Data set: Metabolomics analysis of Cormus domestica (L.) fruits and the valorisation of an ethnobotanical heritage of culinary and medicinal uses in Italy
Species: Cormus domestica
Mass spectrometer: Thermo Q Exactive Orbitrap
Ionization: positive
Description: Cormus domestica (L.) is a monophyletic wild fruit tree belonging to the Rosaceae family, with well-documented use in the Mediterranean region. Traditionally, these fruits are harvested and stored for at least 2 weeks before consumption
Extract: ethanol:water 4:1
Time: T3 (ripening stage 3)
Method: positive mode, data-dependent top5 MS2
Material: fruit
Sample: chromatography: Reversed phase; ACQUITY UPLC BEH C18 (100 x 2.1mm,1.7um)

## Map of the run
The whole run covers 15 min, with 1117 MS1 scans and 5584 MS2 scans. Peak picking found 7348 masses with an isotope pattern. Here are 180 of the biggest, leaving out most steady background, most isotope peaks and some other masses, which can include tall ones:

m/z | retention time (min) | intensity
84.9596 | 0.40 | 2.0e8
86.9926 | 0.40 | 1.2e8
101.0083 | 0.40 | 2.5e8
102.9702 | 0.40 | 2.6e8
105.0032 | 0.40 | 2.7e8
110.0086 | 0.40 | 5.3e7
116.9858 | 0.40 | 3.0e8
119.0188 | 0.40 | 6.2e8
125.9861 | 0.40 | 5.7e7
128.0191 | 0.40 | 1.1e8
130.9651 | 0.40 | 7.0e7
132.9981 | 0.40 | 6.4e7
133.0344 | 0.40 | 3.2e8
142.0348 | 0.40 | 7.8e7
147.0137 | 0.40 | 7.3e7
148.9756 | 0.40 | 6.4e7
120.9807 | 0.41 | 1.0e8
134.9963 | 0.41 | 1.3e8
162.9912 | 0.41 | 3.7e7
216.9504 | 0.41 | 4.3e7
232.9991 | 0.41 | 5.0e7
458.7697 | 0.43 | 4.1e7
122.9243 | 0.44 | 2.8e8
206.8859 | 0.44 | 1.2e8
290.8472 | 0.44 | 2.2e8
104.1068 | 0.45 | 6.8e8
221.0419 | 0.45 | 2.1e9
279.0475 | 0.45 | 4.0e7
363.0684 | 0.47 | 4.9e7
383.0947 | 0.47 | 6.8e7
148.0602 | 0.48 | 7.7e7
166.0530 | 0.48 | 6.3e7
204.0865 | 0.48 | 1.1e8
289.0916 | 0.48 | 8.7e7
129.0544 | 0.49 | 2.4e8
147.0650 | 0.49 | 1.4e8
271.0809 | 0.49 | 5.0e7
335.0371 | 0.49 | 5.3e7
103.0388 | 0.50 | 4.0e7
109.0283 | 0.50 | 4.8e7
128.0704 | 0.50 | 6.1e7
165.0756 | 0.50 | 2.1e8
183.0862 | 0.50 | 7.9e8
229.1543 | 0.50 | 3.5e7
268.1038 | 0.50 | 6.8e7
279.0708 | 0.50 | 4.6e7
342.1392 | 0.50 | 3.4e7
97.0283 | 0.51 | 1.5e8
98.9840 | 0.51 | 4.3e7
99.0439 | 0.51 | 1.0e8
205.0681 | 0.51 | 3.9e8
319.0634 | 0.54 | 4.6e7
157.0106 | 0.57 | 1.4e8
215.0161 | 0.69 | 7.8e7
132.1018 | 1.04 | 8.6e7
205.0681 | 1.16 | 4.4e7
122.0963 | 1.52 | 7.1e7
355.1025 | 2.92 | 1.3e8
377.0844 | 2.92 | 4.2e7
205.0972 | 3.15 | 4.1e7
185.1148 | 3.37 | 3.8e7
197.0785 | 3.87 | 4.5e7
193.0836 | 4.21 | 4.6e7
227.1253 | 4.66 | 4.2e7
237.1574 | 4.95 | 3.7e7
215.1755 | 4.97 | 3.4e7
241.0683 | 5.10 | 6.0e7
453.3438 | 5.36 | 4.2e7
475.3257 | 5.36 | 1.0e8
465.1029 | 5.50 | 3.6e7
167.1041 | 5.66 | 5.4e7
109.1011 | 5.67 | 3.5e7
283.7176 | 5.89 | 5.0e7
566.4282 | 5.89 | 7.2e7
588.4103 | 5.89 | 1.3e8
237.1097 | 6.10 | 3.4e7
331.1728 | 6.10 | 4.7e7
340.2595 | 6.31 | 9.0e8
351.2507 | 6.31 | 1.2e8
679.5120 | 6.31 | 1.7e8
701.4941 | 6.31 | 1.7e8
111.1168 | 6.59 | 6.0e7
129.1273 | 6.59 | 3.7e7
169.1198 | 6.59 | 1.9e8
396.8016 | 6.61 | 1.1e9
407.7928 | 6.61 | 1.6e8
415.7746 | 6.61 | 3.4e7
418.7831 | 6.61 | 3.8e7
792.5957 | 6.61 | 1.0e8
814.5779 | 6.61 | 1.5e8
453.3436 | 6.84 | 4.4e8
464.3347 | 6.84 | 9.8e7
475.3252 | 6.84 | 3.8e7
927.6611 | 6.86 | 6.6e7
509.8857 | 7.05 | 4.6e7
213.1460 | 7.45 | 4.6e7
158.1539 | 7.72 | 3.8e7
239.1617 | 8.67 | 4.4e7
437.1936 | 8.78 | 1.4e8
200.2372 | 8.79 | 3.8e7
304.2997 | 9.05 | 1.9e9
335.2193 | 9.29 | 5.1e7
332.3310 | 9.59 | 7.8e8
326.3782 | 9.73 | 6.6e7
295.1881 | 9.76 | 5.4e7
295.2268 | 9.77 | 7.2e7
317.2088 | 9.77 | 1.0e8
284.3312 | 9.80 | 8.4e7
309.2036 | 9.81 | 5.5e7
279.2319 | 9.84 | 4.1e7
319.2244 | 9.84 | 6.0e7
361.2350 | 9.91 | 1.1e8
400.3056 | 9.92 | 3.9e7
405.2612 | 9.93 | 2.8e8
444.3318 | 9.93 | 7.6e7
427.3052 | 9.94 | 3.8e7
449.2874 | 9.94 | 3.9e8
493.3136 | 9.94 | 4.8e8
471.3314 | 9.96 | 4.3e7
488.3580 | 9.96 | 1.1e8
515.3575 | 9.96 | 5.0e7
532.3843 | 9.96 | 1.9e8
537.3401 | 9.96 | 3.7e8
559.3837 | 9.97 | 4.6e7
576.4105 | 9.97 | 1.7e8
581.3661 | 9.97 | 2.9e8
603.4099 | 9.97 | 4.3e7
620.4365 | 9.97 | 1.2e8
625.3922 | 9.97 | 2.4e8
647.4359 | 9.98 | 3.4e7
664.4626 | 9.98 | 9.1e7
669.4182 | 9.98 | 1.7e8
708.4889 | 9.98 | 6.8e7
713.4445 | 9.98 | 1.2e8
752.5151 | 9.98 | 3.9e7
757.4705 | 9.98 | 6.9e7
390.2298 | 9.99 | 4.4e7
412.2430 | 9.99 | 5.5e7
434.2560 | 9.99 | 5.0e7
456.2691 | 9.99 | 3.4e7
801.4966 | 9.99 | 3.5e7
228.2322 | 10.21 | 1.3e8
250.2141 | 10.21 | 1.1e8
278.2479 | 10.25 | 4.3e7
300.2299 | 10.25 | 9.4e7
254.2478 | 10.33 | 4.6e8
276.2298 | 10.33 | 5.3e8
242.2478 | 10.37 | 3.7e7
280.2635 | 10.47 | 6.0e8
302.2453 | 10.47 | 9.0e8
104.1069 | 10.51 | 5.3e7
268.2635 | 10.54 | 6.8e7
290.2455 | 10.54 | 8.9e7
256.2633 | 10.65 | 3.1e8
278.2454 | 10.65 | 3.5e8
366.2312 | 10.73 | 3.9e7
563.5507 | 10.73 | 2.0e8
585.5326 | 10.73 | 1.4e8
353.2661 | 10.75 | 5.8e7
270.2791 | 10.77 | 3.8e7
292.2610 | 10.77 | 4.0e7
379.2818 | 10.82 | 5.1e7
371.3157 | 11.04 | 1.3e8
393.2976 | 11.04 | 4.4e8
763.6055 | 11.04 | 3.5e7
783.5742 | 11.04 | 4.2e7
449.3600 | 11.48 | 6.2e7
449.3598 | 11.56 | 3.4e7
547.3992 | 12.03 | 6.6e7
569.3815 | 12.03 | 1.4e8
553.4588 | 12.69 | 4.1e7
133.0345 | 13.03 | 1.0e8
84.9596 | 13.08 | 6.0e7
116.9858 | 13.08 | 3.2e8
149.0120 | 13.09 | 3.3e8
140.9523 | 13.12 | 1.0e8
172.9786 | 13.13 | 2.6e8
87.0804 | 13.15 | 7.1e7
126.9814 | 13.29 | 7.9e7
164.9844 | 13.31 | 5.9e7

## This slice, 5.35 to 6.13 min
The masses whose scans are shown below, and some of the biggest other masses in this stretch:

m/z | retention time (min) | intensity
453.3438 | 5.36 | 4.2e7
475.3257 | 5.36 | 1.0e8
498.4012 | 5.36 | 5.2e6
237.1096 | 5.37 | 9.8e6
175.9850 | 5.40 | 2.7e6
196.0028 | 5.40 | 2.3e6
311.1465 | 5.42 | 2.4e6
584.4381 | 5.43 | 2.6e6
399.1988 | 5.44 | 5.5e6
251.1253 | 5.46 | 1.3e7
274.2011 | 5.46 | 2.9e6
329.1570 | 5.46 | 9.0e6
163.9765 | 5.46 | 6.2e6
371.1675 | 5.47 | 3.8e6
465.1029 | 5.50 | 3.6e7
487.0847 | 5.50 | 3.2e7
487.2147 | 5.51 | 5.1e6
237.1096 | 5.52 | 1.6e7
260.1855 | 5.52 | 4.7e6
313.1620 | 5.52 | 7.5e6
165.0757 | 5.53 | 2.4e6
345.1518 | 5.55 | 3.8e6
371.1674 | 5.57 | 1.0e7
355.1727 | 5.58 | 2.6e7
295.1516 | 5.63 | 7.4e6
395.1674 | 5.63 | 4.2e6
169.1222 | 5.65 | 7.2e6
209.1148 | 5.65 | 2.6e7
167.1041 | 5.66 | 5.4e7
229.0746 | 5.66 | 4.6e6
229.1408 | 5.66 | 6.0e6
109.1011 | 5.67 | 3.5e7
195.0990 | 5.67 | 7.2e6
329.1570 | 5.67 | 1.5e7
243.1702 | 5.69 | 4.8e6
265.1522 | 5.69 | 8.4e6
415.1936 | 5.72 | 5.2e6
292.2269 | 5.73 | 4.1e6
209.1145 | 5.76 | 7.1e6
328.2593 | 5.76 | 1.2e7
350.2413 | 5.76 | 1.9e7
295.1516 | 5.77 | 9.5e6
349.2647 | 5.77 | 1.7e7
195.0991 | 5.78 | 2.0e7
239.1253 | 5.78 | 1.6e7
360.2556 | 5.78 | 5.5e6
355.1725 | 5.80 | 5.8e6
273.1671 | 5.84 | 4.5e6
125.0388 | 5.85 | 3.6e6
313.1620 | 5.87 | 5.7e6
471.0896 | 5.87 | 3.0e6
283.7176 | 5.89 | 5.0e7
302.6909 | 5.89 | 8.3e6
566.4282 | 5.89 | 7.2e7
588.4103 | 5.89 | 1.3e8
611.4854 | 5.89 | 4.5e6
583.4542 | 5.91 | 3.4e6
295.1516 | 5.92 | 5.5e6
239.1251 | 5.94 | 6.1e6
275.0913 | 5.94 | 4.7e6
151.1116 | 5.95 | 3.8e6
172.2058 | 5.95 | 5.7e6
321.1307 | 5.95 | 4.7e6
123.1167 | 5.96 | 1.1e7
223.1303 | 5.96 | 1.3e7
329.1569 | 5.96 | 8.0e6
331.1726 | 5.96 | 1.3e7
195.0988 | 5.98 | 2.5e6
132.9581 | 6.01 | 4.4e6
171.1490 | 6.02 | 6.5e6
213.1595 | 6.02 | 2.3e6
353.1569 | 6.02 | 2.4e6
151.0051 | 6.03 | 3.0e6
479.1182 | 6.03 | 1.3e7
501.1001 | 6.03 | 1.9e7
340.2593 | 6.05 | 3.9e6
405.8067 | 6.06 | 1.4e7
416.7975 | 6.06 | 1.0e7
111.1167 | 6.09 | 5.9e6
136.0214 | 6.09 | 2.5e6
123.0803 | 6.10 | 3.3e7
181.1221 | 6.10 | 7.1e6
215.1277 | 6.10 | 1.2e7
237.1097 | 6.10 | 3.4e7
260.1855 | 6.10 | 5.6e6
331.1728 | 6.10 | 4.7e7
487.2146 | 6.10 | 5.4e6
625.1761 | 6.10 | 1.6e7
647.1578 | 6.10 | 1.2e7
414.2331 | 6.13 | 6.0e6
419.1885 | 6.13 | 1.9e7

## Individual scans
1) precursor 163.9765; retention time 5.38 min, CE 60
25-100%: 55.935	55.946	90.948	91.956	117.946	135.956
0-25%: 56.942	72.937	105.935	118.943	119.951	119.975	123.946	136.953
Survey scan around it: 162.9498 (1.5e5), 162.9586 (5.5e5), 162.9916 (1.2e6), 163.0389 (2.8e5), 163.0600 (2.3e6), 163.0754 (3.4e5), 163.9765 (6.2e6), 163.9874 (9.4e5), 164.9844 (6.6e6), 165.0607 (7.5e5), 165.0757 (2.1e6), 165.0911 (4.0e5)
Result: Likely inorganic or metal-containing ion. Confidence 0.80.

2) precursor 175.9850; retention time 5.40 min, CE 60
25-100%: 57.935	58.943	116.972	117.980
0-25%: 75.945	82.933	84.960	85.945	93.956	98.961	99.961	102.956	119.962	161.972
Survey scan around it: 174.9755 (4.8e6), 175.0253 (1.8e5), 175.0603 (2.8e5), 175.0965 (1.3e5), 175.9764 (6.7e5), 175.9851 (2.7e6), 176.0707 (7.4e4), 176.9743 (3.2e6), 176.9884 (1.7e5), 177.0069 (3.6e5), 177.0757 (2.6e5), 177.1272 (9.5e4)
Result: Likely inorganic or metal-containing ion. Confidence 0.80.

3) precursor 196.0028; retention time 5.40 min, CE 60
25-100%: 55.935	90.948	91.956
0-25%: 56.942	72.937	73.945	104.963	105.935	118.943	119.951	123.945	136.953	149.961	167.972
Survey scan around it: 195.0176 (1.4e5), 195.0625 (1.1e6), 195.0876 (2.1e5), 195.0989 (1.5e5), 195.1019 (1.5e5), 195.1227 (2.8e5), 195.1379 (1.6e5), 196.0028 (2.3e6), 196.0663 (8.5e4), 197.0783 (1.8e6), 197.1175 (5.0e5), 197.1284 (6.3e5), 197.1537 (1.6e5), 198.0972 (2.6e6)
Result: Likely inorganic or metal-containing ion. Confidence 0.80.

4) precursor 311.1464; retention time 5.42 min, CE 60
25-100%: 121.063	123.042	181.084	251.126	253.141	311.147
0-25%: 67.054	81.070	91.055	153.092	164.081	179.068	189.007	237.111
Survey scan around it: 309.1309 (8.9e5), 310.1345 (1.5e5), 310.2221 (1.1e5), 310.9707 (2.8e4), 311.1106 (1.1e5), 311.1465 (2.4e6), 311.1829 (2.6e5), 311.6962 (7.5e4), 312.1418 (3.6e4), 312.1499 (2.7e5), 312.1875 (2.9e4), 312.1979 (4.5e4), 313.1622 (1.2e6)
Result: Ion formula probably C14H24NaO6+. This ion alone may not settle the call. Confidence 0.79.
Annotated peaks:
- 311.147 precursor
- 253.141 C12H22NaO4+ (loss of C2H2O2)
- 251.126 C12H20NaO4+ (loss of C2H4O2)
- 181.084 C8H14NaO3+
- 179.068 C8H12NaO3+
- 153.092 C9H13O2+
- 123.042 C5H8NaO2+
- 121.063 C6H10NaO+
- 91.055 C7H7+
- 81.070 C6H9+
- 67.054 C5H7+

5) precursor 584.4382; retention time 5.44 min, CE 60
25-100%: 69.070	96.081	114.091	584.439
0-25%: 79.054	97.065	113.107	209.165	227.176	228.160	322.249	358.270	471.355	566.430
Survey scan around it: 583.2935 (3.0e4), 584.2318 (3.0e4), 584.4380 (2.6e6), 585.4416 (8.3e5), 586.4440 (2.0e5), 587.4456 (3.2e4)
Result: [M+H]+ of C30H57N5O6, probably NCCCCCC(=O)NCCCCCC(=O)NCCCCCC(=O)NCCCCCC(=O)NCCCCCC(=O)O. Confidence 0.77. Class: Fatty Acyls.
Annotated peaks:
- 584.439 precursor
- 566.430 C30H56N5O5+ (loss of H2O)
- 471.355 C24H47N4O5+ from *NCCCCCC(=O)NCCCCCC(=O)NCCCCCC(=O)NCCCCCC(=O)O
- 358.270 C18H36N3O4+ from *NCCCCCC(=O)NCCCCCC(=O)NCCCCCC(=O)O
- 322.249 C18H32N3O2+
- 228.160 C12H22NO3+ from *CCCCCC(=O)NCCCCCC(=O)O
- 227.176 C12H23N2O2+ from *C(=O)CCCCCNC(=O)CCCCCN
- 209.165 C12H21N2O+
- 114.091 C6H12NO+ from *C(=O)CCCCCN
- 113.107 C6H13N2+
- 97.065 C6H9O+
- 96.081 C6H10N+
- 79.054 C6H7+
- 69.070 C5H9+
Possible structures for C30H57N5O6 [M+H]+ (probability):
- NCCCCCC(=O)NCCCCCC(=O)NCCCCCC(=O)NCCCCCC(=O)NCCCCCC(=O)O 0.77
- other 0.23

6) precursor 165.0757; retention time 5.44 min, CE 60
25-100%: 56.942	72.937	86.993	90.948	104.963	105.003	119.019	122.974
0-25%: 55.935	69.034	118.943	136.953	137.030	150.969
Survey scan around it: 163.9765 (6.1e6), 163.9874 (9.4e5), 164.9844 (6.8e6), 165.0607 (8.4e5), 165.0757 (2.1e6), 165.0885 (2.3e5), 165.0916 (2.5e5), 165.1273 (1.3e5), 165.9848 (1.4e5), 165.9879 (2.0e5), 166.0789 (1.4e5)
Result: Likely formula C6H12O5 ([M+H]+, ion C6H13O5+). Some main peaks are unassigned, so the spectrum may be mixed. The spectrum may be mixed.

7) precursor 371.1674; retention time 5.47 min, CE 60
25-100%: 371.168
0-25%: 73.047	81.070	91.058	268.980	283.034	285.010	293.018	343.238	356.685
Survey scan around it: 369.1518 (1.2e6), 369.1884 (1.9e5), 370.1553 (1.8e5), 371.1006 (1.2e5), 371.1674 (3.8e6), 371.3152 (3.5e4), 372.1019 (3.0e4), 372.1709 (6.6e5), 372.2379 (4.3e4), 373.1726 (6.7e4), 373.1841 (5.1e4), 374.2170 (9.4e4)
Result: Ion formula probably C16H28NaO8+. This scan alone may not settle the call.

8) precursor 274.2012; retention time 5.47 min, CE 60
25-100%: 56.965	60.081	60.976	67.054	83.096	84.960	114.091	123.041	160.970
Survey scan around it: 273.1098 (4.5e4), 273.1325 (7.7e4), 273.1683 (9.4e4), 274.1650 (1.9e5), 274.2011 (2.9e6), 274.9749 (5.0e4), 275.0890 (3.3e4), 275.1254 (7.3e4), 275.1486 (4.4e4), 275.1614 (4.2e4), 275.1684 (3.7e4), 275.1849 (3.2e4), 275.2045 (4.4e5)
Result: Ion formula probably C14H28NO4+.

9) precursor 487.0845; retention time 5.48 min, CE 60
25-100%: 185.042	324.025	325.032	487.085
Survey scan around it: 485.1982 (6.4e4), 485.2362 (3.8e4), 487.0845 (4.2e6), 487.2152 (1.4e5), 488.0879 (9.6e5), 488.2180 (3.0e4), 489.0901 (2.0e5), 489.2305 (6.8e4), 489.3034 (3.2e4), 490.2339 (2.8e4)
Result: Tentatively Hyperoside, O=c1c(OC2OC(CO)C(O)C(O)C2O)c(-c2ccc(O)c(O)c2)oc2cc(O)cc(O)c12 or a related isomer (C21H20O12, [M+Na]+). Confidence 0.65. Class: Flavonoids.
Annotated peaks:
- 487.085 precursor
- 325.032 C15H10NaO7+
- 324.025 C15H9NaO7+•
- 185.042 C6H10NaO5+

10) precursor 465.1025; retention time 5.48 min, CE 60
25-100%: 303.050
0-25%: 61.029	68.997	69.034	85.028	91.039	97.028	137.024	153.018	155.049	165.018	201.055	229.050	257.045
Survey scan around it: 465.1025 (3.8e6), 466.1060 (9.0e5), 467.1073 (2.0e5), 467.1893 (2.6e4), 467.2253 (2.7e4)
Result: Comes out with scan 9, and the two masses fit one molecule, C21H20O12, as [M+Na]+ there and [M+H]+ here. [M+H]+, C21H20O12, Oc1cc(-c2oc3cc(O)cc(O)c3c(=O)c2OC2OC(CO)C(O)C(O)C2O)ccc1O, Hyperoside [level 2] No standard was run, so an isomer is possible. Class: Phenylpropanoids and polyketides / Flavonoids.
Annotated peaks:
- 303.050 C15H11O7+
- 257.045 C14H9O5+
- 229.050 C13H9O4+
- 201.055 C12H9O3+
- 165.018 C8H5O4+
- 155.049 C11H7O+
- 153.018 C7H5O4+
- 137.024 C7H5O3+
- 97.028 C5H5O2+
- 91.039 C3H7O3+
- 85.028 C4H5O2+
- 69.034 C4H5O+
- 68.997 C3HO2+
- 61.029 C2H5O2+

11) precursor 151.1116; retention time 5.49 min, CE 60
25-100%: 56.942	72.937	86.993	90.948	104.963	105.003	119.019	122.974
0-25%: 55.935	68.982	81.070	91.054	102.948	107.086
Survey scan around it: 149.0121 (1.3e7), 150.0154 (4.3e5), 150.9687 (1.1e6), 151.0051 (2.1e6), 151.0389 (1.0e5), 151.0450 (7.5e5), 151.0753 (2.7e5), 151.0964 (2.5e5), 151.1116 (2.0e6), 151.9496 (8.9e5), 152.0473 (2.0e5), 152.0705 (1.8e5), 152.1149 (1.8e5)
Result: Composition C10H15O+; not identified further. Some main peaks are unassigned, so the spectrum may be mixed. The spectrum may be mixed.

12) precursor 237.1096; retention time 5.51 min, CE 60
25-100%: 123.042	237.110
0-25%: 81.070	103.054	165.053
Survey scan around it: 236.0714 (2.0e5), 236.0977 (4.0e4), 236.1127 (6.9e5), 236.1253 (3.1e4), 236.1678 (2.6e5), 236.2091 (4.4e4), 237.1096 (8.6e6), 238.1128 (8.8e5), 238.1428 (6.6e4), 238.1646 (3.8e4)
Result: Likely formula C11H18O4 ([M+Na]+, ion C11H18NaO4+). Confidence 0.77.
Annotated peaks:
- 237.110 precursor
- 165.053 C7H10NaO3+ (loss of C4H8O)
- 123.042 C5H8NaO2+

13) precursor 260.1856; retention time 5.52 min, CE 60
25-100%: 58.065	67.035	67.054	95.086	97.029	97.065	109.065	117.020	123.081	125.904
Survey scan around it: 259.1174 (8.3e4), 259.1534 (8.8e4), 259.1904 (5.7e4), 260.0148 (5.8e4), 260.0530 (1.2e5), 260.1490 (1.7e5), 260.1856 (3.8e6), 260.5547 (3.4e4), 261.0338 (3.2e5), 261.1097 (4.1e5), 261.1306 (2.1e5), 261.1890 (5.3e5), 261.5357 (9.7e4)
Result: Ion formula probably C13H26NO4+. Confidence 0.85.
Annotated peaks:
- 123.081 C8H11O+
- 109.065 C7H9O+
- 97.065 C6H9O+
- 97.029 C5H5O2+
- 95.086 C7H11+
- 67.054 C5H7+
- 58.065 C3H8N+

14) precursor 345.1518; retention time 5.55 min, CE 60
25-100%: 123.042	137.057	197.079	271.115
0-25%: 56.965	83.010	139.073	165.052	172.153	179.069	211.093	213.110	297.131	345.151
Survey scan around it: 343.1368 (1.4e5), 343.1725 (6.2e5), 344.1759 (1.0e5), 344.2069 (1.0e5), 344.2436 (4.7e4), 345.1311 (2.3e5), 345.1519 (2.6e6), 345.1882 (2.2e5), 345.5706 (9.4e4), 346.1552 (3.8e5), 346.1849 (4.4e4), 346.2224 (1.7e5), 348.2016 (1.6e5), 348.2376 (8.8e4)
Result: Likely formula C14H26O8 ([M+Na]+, ion C14H26NaO8+). Confidence 0.73.
Annotated peaks:
- 345.151 precursor
- 297.131 C13H22NaO6+ (loss of CH4O2)
- 271.115 C11H20NaO6+ (loss of C3H6O2)
- 213.110 C9H18NaO4+
- 211.093 C9H16NaO4+
- 197.079 C8H14NaO4+
- 179.069 C8H12NaO3+
- 165.052 C7H10NaO3+
- 139.073 C6H12NaO2+
- 137.057 C6H10NaO2+
- 123.042 C5H8NaO2+
- 83.010 C2H4NaO2+

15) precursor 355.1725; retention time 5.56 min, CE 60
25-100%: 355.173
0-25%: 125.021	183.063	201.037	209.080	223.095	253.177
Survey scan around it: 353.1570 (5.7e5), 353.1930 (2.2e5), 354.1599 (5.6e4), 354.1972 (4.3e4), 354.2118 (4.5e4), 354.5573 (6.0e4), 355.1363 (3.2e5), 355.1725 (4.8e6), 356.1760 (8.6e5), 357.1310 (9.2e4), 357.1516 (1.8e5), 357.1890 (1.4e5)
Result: Likely formula C16H28O7 ([M+Na]+, ion C16H28NaO7+). Confidence 0.95.
Annotated peaks:
- 355.173 precursor
- 253.177 C13H26NaO3+
- 223.095 C10H16NaO4+
- 209.080 C9H14NaO4+
- 201.037 C6H10NaO6+
- 183.063 C7H12NaO4+
- 125.021 C4H6NaO3+

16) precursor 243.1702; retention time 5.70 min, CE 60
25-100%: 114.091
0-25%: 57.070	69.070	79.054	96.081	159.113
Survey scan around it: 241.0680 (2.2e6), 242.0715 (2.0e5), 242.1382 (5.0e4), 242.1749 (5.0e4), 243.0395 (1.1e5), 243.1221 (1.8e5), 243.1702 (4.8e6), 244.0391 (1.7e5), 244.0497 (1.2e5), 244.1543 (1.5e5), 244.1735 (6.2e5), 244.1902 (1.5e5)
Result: Likely formula C12H22N2O3 ([M+H]+, ion C12H23N2O3+). Confidence 0.87. Class: Fatty Acyls.
Annotated peaks:
- 114.091 C6H12NO+
- 96.081 C6H10N+
- 79.054 C6H7+
- 69.070 C5H9+
- 57.070 C4H9+

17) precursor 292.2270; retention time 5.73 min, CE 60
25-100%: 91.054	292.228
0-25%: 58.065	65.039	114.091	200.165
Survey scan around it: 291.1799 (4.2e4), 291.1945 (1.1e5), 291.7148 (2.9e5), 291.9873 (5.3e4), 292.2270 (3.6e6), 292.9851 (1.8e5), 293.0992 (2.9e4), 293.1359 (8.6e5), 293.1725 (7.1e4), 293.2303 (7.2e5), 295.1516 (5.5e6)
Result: Likely formula C18H30NO2 ([M]+, ion C18H30NO2+). Confidence 0.92. Class: Benzene and substituted derivatives.
Annotated peaks:
- 292.228 precursor
- 200.165 C11H22NO2+ (loss of C7H8)
- 91.054 C7H7+
- 65.039 C5H5+
- 58.065 C3H8N+
Possible structures for C18H30NO2 [M]+ (probability):
- C[N+](C)(CCCCCCCCC(=O)O)Cc1ccccc1 (in silico) 0.13
- other 0.87

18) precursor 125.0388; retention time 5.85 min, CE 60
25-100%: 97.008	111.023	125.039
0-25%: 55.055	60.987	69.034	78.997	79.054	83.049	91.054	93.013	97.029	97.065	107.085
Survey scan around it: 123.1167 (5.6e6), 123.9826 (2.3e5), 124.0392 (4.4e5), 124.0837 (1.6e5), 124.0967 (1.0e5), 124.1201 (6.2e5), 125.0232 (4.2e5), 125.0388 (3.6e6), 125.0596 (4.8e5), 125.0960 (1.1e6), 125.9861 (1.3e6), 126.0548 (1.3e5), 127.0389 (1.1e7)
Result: Likely aluminium adduct ion: AlC2H10O4+. Confidence 0.86.

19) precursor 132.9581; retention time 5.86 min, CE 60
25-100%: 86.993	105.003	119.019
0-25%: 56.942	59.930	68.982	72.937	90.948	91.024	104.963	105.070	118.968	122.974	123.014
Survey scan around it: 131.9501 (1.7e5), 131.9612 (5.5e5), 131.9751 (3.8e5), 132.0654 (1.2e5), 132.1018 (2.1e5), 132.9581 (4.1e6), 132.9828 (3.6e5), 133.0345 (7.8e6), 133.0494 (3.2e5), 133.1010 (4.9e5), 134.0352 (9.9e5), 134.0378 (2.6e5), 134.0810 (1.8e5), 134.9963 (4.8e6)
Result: No confident formula. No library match. The spectrum may be mixed.

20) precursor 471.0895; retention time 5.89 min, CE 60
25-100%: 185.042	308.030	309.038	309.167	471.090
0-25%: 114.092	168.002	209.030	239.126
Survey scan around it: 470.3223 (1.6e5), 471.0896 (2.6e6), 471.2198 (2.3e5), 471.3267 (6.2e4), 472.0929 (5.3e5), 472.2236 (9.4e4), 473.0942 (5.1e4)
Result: Likely Kaempferol-3-O-glucoside, O=c1c(OC2OC(CO)C(O)C(O)C2O)c(-c2ccc(O)cc2)oc2cc(O)cc(O)c12 or a close isomer (C21H20O11, [M+Na]+). Confidence 0.75. Class: Flavonoids.
Annotated peaks:
- 471.090 precursor
- 309.038 C15H10NaO6+
- 308.030 C15H9NaO6+•
- 209.030 C6H9O8+
- 185.042 C6H10NaO5+

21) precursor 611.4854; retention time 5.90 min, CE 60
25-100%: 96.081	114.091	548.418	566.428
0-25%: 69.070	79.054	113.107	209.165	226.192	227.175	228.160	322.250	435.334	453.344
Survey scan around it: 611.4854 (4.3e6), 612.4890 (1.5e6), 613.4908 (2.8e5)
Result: Mass differences fit C2H7N to 566.428. Small ions: 114.091 C6H12NO+, 113.107 C6H13N2+, 96.081 C6H10N+, 79.054 C6H7+, 69.070 C5H9+. Formula candidates: C32H63N6O5+ 0.46. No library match.

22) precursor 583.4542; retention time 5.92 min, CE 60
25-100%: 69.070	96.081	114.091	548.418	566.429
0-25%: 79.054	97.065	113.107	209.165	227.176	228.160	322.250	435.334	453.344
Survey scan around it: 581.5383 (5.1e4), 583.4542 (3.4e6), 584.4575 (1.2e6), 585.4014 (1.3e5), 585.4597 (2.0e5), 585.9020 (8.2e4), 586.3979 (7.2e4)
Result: Tentatively O=C1CCCCCNC(=O)CCCCCNC(=O)CCCCCNC(=O)CCCCCNC(=O)CCCCCN1 (C30H55N5O5, [M+NH4]+). Confidence 0.67.
Annotated peaks:
- 566.429 C30H56N5O5+ (loss of NH3)
- 548.418 C30H54N5O4+ (loss of H2O + NH3)
- 453.344 C24H45N4O4+
- 435.334 C24H43N4O3+
- 322.250 C18H32N3O2+
- 227.176 C12H23N2O2+
- 209.165 C12H21N2O+
- 114.091 C6H12NO+
- 113.107 C6H13N2+
- 96.081 C6H10N+
- 79.054 C6H7+
- 69.070 C5H9+
Possible structures for C30H55N5O5 [M+NH4]+ (probability):
- O=C1CCCCCNC(=O)CCCCCNC(=O)CCCCCNC(=O)CCCCCNC(=O)CCCCCN1 0.67
- other 0.33

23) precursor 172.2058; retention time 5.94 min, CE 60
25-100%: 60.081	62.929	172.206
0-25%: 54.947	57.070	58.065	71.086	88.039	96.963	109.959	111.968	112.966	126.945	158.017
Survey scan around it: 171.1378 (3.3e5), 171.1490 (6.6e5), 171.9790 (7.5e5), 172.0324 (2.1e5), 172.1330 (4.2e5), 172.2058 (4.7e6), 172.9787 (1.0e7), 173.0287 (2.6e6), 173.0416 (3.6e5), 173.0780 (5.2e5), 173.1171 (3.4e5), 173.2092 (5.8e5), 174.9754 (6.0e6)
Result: Likely formula C11H26N ([M]+, ion C11H26N+).

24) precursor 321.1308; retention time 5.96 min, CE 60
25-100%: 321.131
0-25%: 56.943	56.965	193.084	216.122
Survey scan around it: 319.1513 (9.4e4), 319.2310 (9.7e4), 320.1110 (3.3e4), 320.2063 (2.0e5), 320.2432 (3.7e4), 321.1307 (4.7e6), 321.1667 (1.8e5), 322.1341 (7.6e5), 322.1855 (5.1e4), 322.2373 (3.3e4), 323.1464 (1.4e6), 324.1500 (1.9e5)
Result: Composition C15H22NaO6+; not identified further. This ion alone may not settle the call.

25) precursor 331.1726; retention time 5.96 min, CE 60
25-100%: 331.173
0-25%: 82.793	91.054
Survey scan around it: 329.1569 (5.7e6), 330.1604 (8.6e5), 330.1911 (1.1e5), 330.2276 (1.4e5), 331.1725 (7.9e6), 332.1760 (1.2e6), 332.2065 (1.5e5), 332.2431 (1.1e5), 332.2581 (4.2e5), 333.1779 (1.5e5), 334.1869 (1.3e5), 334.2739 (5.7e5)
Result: Composition C14H28NaO7+; not identified further. This scan alone may not settle the call.

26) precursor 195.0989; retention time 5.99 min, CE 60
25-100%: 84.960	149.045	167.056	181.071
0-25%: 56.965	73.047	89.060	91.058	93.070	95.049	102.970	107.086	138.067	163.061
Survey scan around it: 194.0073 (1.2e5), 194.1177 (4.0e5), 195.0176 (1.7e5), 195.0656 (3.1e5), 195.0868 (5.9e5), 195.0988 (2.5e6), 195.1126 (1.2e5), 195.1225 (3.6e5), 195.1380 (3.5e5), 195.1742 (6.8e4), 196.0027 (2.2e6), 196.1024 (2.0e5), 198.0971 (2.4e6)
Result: Composition C9H16NaO3+; not identified further. This ion alone may not settle the call. Some main peaks are unassigned, so the spectrum may be mixed.

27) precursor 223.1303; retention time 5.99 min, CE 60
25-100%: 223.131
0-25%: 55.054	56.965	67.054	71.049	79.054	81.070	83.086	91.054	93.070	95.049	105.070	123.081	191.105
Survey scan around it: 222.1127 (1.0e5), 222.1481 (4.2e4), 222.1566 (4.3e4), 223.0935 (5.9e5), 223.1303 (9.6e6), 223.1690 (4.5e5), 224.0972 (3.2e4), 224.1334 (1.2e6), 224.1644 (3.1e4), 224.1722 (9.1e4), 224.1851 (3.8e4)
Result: Ion formula probably C11H20NaO3+. Confidence 0.77.
Annotated peaks:
- 223.131 precursor
- 191.105 C10H16NaO2+ (loss of CH4O)
- 123.081 C8H11O+
- 105.070 C8H9+
- 95.049 C6H7O+
- 93.070 C7H9+
- 91.054 C7H7+
- 83.086 C6H11+
- 81.070 C6H9+
- 79.054 C6H7+
- 71.049 C4H7O+
- 67.054 C5H7+
- 55.054 C4H7+

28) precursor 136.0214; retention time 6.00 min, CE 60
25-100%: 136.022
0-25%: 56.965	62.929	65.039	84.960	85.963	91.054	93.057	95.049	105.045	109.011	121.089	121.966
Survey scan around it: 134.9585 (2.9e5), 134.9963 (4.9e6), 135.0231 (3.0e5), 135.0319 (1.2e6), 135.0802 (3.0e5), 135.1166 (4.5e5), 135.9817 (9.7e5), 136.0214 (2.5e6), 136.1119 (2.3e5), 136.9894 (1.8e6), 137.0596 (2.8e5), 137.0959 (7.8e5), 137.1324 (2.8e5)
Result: Ion formula probably C7H6NS+.

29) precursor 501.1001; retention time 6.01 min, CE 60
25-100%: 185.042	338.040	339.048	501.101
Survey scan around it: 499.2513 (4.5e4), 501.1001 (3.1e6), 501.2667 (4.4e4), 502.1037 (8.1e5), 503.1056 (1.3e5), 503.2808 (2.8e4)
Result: Tentatively Isorhamnetin-3-O-glucoside, COc1cc(-c2oc3cc(O)cc(O)c3c(=O)c2OC2OC(CO)C(O)C(O)C2O)ccc1O or a related isomer (C22H22O12, [M+Na]+). Confidence 0.65. Class: Flavonoids.
Annotated peaks:
- 501.101 precursor
- 339.048 C16H12NaO7+
- 338.040 C16H11NaO7+•
- 185.042 C6H10NaO5+

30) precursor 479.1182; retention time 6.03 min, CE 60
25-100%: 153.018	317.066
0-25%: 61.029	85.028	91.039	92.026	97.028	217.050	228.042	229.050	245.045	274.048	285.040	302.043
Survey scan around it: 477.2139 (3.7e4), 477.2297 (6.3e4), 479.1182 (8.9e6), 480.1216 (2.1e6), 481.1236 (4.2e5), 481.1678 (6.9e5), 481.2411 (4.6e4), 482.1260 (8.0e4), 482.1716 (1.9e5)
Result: Appears at about the same time as scan 29, and the two masses fit one molecule, C22H22O12, as [M+Na]+ there and [M+H]+ here. Putatively Isorhamnetin-3-O-glucoside (C22H22O12, [M+H]+): COc1cc(-c2oc3cc(O)cc(O)c3c(=O)c2OC2OC(CO)C(O)C(O)C2O)ccc1O No standard was run, so an isomer is possible. (Phenylpropanoids and polyketides / Flavonoids).
Annotated peaks:
- 317.066 C16H13O7+
- 302.043 C15H10O7+•
- 285.040 C15H9O6+
- 245.045 C13H9O5+
- 229.050 C13H9O4+
- 217.050 C12H9O4+
- 153.018 C7H5O4+
- 97.028 C5H5O2+
- 91.039 C3H7O3+
- 85.028 C4H5O2+
- 61.029 C2H5O2+

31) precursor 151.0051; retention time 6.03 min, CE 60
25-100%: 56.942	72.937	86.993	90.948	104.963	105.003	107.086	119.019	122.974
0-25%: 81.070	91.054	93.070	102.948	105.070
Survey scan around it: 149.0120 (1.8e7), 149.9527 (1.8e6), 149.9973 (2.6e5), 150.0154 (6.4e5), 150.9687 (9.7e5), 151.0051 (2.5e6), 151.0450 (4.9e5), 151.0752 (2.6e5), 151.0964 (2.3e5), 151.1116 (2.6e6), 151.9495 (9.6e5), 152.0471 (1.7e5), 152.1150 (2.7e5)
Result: Likely inorganic or metal-containing ion. Confidence 0.80. The spectrum may be mixed.

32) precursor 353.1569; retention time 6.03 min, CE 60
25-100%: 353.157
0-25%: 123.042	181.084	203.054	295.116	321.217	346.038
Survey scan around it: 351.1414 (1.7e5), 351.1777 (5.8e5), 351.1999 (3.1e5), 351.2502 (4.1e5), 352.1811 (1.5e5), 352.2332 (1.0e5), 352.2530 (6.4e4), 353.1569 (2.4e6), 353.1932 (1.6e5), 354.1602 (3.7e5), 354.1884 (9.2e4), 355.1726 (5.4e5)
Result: Ion formula probably C16H26NaO7+.

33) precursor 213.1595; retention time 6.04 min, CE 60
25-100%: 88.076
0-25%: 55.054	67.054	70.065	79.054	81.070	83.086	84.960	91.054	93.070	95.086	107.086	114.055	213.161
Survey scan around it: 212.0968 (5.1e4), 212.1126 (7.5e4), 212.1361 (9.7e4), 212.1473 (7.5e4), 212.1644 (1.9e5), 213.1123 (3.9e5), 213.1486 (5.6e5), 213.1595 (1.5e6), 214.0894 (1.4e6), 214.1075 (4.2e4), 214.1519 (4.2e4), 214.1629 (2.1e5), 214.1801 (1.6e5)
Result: Ion formula probably C11H21N2O2+. Confidence 0.57.
Annotated peaks:
- 213.161 precursor
- 114.055 C5H8NO2+ (loss of C6H13N)
- 107.086 C8H11+
- 95.086 C7H11+
- 93.070 C7H9+
- 91.054 C7H7+
- 88.076 C4H10NO+
- 83.086 C6H11+
- 81.070 C6H9+
- 79.054 C6H7+
- 70.065 C4H8N+
- 67.054 C5H7+
- 55.054 C4H7+

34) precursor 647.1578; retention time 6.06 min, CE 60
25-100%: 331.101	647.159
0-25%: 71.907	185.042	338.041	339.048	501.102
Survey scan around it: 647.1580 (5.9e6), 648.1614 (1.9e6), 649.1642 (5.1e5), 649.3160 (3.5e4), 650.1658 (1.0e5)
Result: Likely isorhamnetin-3-O-rutinoside, COc1cc(-c2oc3cc(O)cc(O)c3c(=O)c2OC2OC(COC3OC(C)C(O)C(O)C3O)C(O)C(O)C2O)ccc1O or a close isomer (C28H32O16, [M+Na]+). Confidence 0.87. Class: Flavonoids.
Annotated peaks:
- 647.159 precursor
- 501.102 C22H22NaO12+
- 339.048 C16H12NaO7+
- 331.101 C12H20NaO9+

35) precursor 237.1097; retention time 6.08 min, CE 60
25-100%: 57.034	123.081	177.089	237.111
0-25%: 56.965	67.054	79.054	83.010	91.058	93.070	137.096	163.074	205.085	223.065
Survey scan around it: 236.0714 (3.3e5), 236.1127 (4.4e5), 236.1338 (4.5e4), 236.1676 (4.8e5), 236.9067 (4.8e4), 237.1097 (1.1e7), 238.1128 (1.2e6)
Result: Likely formula C11H18O4 ([M+Na]+, ion C11H18NaO4+). Confidence 0.78.
Annotated peaks:
- 237.111 precursor
- 205.085 C10H14NaO3+ (loss of CH4O)
- 177.089 C9H14NaO2+ (loss of C2H4O2)
- 163.074 C8H12NaO2+ (loss of C3H6O2)
- 137.096 C9H13O+
- 123.081 C8H11O+
- 93.070 C7H9+
- 83.010 C2H4NaO2+
- 79.054 C6H7+
- 67.054 C5H7+
- 57.034 C3H5O+

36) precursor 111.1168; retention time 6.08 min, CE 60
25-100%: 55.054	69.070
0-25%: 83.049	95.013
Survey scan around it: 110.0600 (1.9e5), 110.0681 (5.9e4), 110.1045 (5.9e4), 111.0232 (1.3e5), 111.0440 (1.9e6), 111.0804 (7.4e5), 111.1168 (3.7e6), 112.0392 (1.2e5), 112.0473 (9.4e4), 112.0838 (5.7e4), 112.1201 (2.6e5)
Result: Likely formula C8H16O ([M+H-H2O]+, ion C8H15+). This scan alone may not settle the call. Confidence 0.73.
Annotated peaks:
- 69.070 C5H9+ (loss of C3H6)
- 55.054 C4H7+ (loss of C4H8)

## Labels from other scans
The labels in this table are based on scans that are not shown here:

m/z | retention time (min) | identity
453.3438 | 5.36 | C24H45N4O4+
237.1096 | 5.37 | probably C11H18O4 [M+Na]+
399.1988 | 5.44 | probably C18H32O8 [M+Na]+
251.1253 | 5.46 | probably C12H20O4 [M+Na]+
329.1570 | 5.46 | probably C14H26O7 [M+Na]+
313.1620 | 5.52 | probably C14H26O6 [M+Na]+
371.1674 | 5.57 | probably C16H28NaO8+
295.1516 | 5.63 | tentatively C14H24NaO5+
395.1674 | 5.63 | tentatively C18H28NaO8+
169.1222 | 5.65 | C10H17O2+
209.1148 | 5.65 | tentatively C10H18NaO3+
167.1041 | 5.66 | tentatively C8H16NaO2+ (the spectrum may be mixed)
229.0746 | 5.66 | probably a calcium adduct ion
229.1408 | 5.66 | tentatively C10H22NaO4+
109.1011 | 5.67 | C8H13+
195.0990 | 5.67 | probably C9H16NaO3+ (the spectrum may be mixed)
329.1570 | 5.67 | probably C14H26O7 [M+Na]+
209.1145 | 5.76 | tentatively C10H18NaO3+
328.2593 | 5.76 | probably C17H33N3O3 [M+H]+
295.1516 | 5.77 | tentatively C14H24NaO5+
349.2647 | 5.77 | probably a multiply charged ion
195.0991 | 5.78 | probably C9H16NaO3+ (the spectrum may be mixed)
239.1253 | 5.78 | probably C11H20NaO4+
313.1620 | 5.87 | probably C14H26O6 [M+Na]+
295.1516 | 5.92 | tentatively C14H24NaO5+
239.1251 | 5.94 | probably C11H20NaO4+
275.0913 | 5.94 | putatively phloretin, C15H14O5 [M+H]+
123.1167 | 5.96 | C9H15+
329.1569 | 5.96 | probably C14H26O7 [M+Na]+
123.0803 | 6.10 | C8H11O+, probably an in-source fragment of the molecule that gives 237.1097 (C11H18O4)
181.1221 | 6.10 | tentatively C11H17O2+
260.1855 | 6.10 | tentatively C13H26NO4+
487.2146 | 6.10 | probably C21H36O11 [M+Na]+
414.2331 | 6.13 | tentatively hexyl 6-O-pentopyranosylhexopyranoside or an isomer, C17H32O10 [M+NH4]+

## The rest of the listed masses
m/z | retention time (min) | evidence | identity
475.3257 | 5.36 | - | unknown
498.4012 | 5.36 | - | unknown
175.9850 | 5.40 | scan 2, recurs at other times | probably an inorganic or metal-containing ion (perhaps background, or a peak's tail)
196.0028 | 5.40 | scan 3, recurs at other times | probably an inorganic or metal-containing ion (perhaps background, or a peak's tail)
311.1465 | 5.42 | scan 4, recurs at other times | tentatively C14H24NaO6+ (perhaps background, or a peak's tail)
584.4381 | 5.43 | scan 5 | likely NCCCCCC(=O)NCCCCCC(=O)NCCCCCC(=O)NCCCCCC(=O)NCCCCCC(=O)O, C30H57N5O6 [M+H]+, usually a lab contaminant
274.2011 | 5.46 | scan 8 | tentatively C14H28NO4+
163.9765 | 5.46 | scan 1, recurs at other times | probably an inorganic or metal-containing ion (perhaps background, or a peak's tail)
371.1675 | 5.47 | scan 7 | tentatively C16H28NaO8+
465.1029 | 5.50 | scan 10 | putatively Hyperoside or an isomer, C21H20O12 [M+H]+
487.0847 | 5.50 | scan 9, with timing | probably [M+Na]+ of the molecule that gives 465.1029 (putatively Hyperoside or an isomer)
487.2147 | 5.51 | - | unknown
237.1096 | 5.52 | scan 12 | probably C11H18O4 [M+Na]+
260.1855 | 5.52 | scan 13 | tentatively C13H26NO4+
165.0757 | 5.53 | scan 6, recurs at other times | probably C6H12O5 [M+H]+ (the spectrum may be mixed) (perhaps background, or a peak's tail)
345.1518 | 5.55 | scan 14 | probably C14H26O8 [M+Na]+
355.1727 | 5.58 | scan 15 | probably C16H28O7 [M+Na]+
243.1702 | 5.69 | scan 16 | probably C12H22N2O3 [M+H]+
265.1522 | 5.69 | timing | probably [M+Na]+ of the molecule that gives 243.1702 (C12H22N2O3)
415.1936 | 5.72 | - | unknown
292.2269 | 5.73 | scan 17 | probably C18H30NO2 [M]+
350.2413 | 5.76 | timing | probably [M+Na]+ of the molecule that gives 328.2593 (C17H33N3O3)
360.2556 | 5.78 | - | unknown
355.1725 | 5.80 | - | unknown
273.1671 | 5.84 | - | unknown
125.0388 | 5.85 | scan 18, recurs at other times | probably an aluminium adduct ion (perhaps background, or a peak's tail)
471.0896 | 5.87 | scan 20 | likely Kaempferol-3-O-glucoside or an isomer, C21H20O11 [M+Na]+
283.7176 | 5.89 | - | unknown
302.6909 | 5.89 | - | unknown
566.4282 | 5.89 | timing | probably [M+H]+ of the molecule that gives 583.4542 (C30H55N5O5), usually a lab contaminant
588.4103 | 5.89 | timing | probably [M+Na]+ of the molecule that gives 583.4542 (C30H55N5O5), usually a lab contaminant
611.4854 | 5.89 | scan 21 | unknown
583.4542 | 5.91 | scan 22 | tentatively O=C1CCCCCNC(=O)CCCCCNC(=O)CCCCCNC(=O)CCCCCNC(=O)CCCCCN1, C30H55N5O5 [M+NH4]+, usually a lab contaminant
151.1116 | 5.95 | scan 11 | probably C10H15O+ (the spectrum may be mixed)
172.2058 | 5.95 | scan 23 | probably C11H26N [M]+
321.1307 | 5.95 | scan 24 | probably C15H22NaO6+
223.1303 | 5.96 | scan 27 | tentatively C11H20NaO3+
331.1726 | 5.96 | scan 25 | probably C14H28NaO7+
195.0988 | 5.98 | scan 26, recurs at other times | probably C9H16NaO3+ (the spectrum may be mixed) (perhaps background, or a peak's tail)
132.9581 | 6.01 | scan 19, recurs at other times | unknown (perhaps background, or a peak's tail)
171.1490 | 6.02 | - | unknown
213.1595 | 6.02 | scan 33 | tentatively C11H21N2O2+
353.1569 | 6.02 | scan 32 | tentatively C16H26NaO7+
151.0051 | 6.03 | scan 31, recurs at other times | probably an inorganic or metal-containing ion (perhaps background, or a peak's tail)
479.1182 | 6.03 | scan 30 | putatively Isorhamnetin-3-O-glucoside or an isomer, C22H22O12 [M+H]+
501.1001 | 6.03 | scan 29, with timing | probably [M+Na]+ of the molecule that gives 479.1182 (putatively Isorhamnetin-3-O-glucoside or an isomer)
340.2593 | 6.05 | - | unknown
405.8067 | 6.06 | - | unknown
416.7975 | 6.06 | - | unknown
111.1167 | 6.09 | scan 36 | probably C8H16O [M+H-H2O]+
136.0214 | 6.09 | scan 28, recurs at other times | tentatively C7H6NS+ (perhaps background, or a peak's tail)
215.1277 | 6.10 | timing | probably [M+H]+ of the molecule that gives 237.1097 (C11H18O4)
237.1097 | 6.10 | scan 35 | probably C11H18O4 [M+Na]+
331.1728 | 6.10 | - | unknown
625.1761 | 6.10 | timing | probably [M+H]+ of the molecule that gives 647.1578 (likely isorhamnetin-3-O-rutinoside or an isomer)
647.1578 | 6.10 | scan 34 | likely isorhamnetin-3-O-rutinoside or an isomer, C28H32O16 [M+Na]+
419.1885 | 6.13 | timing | probably [M+Na]+ of the molecule that gives 414.2331 (tentatively hexyl 6-O-pentopyranosylhexopyranoside or an isomer)

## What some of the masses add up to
- At 5.50 min, 2 masses probably come from one molecule, putatively Hyperoside or an isomer (C21H20O12): 465.1029 [M+H]+ and 487.0847 [M+Na]+.
- At 5.69 min, 2 masses probably come from one molecule, C12H22N2O3: 243.1702 [M+H]+ and 265.1522 [M+Na]+.
- At 5.76 min, 2 masses probably come from one molecule, C17H33N3O3: 328.2593 [M+H]+ and 350.2413 [M+Na]+.
- At 5.91 min, 3 masses probably come from one molecule, tentatively O=C1CCCCCNC(=O)CCCCCNC(=O)CCCCCNC(=O)CCCCCNC(=O)CCCCCN1 (C30H55N5O5), usually a lab contaminant: 583.4542 [M+NH4]+, 566.4282 [M+H]+ and 588.4103 [M+Na]+.
- At 6.03 min, 2 masses probably come from one molecule, putatively Isorhamnetin-3-O-glucoside or an isomer (C22H22O12): 479.1182 [M+H]+ and 501.1001 [M+Na]+.
- At 6.10 min, 2 masses probably come from one molecule, likely isorhamnetin-3-O-rutinoside or an isomer (C28H32O16): 647.1578 [M+Na]+ and 625.1761 [M+H]+.
- At 6.10 min, 3 masses probably come from one molecule, C11H18O4: 237.1097 [M+Na]+, 215.1277 [M+H]+ and 123.0803 fragment.
- At 6.13 min, 2 masses probably come from one molecule, tentatively hexyl 6-O-pentopyranosylhexopyranoside or an isomer (C17H32O10): 414.2331 [M+NH4]+ and 419.1885 [M+Na]+.